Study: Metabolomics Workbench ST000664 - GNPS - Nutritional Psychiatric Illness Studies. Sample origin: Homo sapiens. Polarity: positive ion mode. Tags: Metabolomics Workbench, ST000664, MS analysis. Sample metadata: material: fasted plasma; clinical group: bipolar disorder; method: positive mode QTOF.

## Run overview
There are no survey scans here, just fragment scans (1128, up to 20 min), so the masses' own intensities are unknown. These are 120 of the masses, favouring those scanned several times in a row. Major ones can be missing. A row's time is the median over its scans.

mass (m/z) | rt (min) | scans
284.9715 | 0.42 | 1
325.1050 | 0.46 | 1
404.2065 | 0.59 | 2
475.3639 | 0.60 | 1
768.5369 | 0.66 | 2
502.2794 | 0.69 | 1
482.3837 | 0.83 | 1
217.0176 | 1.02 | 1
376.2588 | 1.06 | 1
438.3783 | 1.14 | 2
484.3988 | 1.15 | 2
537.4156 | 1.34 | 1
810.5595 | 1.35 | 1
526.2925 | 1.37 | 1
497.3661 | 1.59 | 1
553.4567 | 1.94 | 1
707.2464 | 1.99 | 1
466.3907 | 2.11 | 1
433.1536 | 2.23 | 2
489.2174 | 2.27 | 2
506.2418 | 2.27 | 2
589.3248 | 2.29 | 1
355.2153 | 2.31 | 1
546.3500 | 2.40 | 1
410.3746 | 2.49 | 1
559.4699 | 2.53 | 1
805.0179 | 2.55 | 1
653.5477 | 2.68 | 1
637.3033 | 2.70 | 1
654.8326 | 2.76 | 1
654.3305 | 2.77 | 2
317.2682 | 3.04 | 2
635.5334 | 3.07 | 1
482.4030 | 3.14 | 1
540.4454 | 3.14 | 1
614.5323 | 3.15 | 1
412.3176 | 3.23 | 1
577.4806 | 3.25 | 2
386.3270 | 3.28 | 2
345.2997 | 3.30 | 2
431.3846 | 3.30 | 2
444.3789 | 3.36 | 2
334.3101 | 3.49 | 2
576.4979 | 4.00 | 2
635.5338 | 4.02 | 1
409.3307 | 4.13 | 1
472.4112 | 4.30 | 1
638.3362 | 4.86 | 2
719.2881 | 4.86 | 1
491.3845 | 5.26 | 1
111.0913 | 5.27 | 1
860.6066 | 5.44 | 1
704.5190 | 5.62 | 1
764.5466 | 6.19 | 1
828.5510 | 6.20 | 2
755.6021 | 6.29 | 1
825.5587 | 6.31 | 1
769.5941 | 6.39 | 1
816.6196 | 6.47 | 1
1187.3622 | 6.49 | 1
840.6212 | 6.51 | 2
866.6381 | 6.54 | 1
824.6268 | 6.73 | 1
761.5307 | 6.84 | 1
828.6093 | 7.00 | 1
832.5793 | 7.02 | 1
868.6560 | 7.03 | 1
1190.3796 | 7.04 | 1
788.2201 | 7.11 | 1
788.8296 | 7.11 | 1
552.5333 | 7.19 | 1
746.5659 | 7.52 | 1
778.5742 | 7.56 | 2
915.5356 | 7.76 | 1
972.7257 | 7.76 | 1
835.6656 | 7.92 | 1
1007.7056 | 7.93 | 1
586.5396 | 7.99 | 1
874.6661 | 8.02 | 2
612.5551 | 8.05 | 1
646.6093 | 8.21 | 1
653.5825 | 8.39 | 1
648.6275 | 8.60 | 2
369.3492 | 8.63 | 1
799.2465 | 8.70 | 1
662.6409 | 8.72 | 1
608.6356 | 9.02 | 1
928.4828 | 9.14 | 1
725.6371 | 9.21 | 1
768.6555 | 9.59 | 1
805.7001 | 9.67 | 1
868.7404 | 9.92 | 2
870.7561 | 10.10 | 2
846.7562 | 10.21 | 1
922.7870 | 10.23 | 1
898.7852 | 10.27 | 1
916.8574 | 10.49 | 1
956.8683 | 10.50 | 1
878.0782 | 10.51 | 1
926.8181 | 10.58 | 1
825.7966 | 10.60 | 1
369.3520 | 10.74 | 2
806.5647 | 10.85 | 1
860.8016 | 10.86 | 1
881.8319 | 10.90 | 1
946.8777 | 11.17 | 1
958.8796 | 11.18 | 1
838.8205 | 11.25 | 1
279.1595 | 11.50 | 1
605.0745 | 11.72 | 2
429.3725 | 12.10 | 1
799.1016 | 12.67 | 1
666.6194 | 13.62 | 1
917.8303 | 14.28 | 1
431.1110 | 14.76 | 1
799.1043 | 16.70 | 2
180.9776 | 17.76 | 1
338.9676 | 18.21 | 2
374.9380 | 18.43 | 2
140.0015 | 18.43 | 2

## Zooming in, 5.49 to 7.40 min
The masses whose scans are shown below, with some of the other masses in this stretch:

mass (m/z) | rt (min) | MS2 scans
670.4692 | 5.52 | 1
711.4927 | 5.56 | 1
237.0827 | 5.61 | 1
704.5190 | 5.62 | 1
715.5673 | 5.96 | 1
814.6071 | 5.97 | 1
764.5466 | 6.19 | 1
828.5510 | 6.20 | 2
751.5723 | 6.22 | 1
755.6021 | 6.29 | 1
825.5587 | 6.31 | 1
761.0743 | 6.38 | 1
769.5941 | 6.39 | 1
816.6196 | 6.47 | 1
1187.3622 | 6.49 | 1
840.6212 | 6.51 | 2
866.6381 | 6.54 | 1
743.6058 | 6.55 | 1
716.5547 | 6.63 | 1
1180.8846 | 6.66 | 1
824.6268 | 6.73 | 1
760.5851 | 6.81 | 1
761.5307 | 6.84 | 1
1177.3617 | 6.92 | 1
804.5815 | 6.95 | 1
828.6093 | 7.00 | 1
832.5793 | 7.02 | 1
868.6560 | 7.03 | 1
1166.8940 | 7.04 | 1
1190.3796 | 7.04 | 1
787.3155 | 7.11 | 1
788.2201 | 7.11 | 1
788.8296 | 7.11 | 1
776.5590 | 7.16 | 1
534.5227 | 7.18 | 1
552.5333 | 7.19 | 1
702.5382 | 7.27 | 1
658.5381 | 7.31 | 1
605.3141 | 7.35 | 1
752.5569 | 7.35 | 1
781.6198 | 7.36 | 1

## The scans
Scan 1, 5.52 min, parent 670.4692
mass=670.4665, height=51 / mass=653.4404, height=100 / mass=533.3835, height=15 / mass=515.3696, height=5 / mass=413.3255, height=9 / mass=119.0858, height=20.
C40H64NO7+; most likely C40H60O7 as [M+NH4]+. No structure assigned.
Assigned peaks: 670.4665: C40H64NO7+ precursor; 653.4404: C40H61O7+ (NH3 lost); 533.3835: C32H53O6+; 515.3696: C32H51O5+; 413.3255: C24H45O5+; 119.0858: C9H11+

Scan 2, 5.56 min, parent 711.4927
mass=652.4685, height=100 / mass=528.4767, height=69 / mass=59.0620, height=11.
Tentative composition C42H67N2O7+. Another ion of the same compound would help confirm this.
Assigned peaks: 528.4767: C35H62NO2+

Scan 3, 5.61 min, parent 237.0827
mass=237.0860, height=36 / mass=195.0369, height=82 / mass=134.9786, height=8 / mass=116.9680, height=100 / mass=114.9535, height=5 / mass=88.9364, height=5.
Reads as inorganic or metal-containing ion.

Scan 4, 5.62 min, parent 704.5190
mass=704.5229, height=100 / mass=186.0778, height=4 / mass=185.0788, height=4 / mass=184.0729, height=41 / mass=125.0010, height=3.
Level 3: PC 30:1 | C38H74NO8P | [M+H]+. Sum composition; the individual chains are not resolved.
Assigned peaks: 704.5229: C38H75NO8P+ precursor; 184.0729: C5H15NO4P+; 125.0010: C2H6O4P+

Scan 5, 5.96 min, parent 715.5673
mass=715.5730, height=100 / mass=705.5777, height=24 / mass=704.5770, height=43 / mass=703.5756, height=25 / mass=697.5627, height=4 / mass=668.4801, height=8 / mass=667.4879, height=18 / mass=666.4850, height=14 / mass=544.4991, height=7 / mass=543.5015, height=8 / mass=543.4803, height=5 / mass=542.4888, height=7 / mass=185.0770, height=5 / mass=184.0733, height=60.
Tentatively the lipid SM 35:2;O2 (C40H79N2O6P, [M+H]+).

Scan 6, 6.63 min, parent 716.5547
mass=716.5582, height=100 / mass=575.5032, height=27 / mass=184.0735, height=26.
C40H79NO7P+; most likely C40H78NO7P as [M+H]+. No structure assigned. Likely class: Glycerophospholipids.
Assigned peaks: 716.5582: C40H79NO7P+ precursor; 575.5032: C37H67O4+; 184.0735: C5H15NO4P+

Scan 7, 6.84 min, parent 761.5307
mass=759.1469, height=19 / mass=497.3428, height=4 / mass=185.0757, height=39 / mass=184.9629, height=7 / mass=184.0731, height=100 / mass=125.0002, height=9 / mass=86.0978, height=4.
Likely the lipid SM 38:8;O3 (C43H73N2O7P, [M+H]+).
Assigned peaks: 184.0731: C5H15NO4P+; 125.0002: C2H6O4P+; 86.0978: C5H12N+

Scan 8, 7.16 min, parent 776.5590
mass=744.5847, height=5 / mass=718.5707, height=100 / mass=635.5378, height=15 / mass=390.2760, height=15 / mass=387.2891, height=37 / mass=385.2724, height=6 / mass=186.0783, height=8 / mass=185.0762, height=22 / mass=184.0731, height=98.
Ion formula C45H79NO7P+; adduct and structure open. Likely class: Glycerophospholipids.
Assigned peaks: 390.2760: C20H41NO4P+; 387.2891: C25H39O3+; 184.0731: C5H15NO4P+

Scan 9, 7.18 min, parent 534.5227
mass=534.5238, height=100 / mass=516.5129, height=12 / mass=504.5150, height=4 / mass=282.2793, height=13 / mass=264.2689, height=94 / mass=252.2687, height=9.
Ion formula C35H68NO2+; adduct and structure open. Likely class: Sphingolipids.
Assigned peaks: 534.5238: C35H68NO2+ precursor; 516.5129: C35H66NO+ (H2O lost); 504.5150: C34H66NO+ (CH2O lost); 282.2793: C18H36NO+; 264.2689: C18H34N+; 252.2687: C17H34N+

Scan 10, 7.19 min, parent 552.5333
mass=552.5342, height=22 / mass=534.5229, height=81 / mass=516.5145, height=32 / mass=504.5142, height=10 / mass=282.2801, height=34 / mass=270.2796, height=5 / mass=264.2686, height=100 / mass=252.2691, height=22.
Lipid: Cer 18:1;O2/17:0 (C35H69NO3, [M+H]+).
Assigned peaks: 552.5342: C35H70NO3+ precursor; 534.5229: C35H68NO2+ (H2O lost); 516.5145: C35H66NO+ (2 H2O lost); 504.5142: C34H66NO+ (CH4O2 lost); 282.2801: C18H36NO+; 270.2796: C17H36NO+; 264.2686: C18H34N+; 252.2691: C17H34N+

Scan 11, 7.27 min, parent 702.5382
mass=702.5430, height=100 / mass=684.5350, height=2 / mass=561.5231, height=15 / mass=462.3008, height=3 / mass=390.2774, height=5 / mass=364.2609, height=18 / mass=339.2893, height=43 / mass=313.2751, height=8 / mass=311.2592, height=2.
C39H77NO7P+; most likely C39H76NO7P as [M+H]+. No structure assigned. Likely class: Glycerophospholipids.
Assigned peaks: 702.5430: C39H77NO7P+ precursor; 684.5350: C39H75NO6P+ (H2O lost); 561.5231: C37H69O3+; 462.3008: C23H45NO6P+; 390.2774: C20H41NO4P+; 339.2893: C21H39O3+; 313.2751: C19H37O3+; 311.2592: C19H35O3+

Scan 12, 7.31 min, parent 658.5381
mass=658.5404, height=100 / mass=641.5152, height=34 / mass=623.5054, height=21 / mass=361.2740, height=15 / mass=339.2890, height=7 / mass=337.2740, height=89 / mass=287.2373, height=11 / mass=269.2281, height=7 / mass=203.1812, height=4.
diacylglycerol; DG 18:2_20:4; C41H68O5; [M+NH4]+.
Assigned peaks: 658.5404: C41H72NO5+ precursor; 641.5152: C41H69O5+ (NH3 lost); 623.5054: C41H67O4+ (H2O + NH3 lost); 361.2740: C23H37O3+; 339.2890: C21H39O3+; 337.2740: C21H37O3+; 287.2373: C20H31O+; 269.2281: C20H29+; 203.1812: C15H23+

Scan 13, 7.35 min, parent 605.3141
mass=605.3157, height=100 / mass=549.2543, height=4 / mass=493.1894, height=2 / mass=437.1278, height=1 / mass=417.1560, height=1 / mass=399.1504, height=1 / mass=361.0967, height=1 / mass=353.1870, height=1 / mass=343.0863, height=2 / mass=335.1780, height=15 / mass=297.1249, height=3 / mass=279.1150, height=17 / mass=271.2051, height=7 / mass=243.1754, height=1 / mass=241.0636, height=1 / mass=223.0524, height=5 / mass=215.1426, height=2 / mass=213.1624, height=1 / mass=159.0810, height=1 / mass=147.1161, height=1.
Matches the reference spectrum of Bis (2,4-di-tert-butylphenyl) pentaerythritol diphosphite. Formula C33H50O6P2, ion [M+H]+, structure CC(C)(C)c1ccc(OP2OCC3(CO2)COP(Oc2ccc(C(C)(C)C)cc2C(C)(C)C)OC3)c(C(C)(C)C)c1. Regioisomers cannot be ruled out by MS2.
Assigned peaks: 605.3157: C33H51O6P2+ precursor; 335.1780: C19H28O3P+; 271.2051: C19H27O+; 243.1754: C17H23O+; 223.0524: C11H12O3P+; 215.1426: C15H19O+; 213.1624: C16H21+; 159.0810: C11H11O+

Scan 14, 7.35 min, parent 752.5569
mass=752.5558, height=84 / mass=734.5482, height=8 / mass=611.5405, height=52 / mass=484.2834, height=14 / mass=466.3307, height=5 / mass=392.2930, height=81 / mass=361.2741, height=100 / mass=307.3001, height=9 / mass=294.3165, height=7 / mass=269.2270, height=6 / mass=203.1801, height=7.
Lipid PE O-38:5 (C43H78NO7P, [M+H]+); chains and positions are not fixed.
Assigned peaks: 752.5558: C43H79NO7P+ precursor; 734.5482: C43H77NO6P+ (H2O lost); 611.5405: C41H71O3+; 484.2834: C25H43NO6P+; 466.3307: C23H49NO6P+; 361.2741: C23H37O3+; 307.3001: C21H39O+; 294.3165: C20H40N+; 269.2270: C20H29+; 203.1801: C15H23+

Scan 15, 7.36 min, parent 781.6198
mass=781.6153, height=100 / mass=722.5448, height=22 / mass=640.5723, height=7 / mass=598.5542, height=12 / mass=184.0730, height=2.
C43H87N2NaO6P+; most likely C43H87N2O6P as [M+Na]+. No structure assigned. Likely class: Sphingolipids.
Assigned peaks: 781.6153: C43H87N2NaO6P+ precursor; 722.5448: C40H78NNaO6P+ (C3H9N lost)

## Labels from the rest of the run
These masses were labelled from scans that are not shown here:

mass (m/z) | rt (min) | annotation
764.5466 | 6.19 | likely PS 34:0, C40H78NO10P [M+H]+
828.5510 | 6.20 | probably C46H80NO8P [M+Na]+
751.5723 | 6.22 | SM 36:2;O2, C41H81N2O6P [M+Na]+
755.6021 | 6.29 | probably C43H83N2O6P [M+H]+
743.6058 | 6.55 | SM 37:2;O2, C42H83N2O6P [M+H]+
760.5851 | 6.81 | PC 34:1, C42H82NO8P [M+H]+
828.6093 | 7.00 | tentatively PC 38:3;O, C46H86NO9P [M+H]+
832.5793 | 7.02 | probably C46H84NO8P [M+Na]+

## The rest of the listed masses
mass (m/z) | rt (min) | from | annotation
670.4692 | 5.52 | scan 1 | probably C40H60O7 [M+NH4]+
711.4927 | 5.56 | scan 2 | tentatively C42H67N2O7+
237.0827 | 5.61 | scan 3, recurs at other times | probably an inorganic or metal-containing ion (perhaps background, or a peak's tail)
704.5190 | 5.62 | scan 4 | PC 30:1, C38H74NO8P [M+H]+
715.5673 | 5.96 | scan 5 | tentatively SM 35:2;O2, C40H79N2O6P [M+H]+
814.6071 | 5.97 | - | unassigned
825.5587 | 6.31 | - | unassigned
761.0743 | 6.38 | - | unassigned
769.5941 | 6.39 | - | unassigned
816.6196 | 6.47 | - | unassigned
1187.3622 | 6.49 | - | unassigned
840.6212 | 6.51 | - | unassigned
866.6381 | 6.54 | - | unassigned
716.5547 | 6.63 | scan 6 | probably C40H78NO7P [M+H]+
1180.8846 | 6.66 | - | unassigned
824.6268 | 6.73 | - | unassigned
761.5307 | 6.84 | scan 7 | likely SM 38:8;O3, C43H73N2O7P [M+H]+
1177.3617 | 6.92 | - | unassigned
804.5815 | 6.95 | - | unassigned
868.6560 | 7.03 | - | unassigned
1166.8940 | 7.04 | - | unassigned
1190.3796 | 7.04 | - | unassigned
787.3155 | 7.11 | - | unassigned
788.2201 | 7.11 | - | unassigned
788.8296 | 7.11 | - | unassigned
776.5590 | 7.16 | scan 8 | C45H79NO7P+
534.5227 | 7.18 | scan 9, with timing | probably [M+H-H2O]+ of the molecule that gives 552.5333 (Cer 18:1;O2/17:0)
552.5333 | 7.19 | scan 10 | Cer 18:1;O2/17:0, C35H69NO3 [M+H]+
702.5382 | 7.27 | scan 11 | probably C39H76NO7P [M+H]+
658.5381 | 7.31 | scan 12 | DG 18:2_20:4, C41H68O5 [M+NH4]+
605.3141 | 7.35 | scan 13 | putatively Bis (2,4-di-tert-butylphenyl) pentaerythritol diphosphite, C33H50O6P2 [M+H]+, usually a lab contaminant
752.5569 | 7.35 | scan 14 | PE O-38:5, C43H78NO7P [M+H]+
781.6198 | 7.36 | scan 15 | probably C43H87N2O6P [M+Na]+

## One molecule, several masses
- At 7.19 min, 2 masses probably come from one molecule, Cer 18:1;O2/17:0 (C35H69NO3): 552.5333 [M+H]+ and 534.5227 [M+H-H2O]+.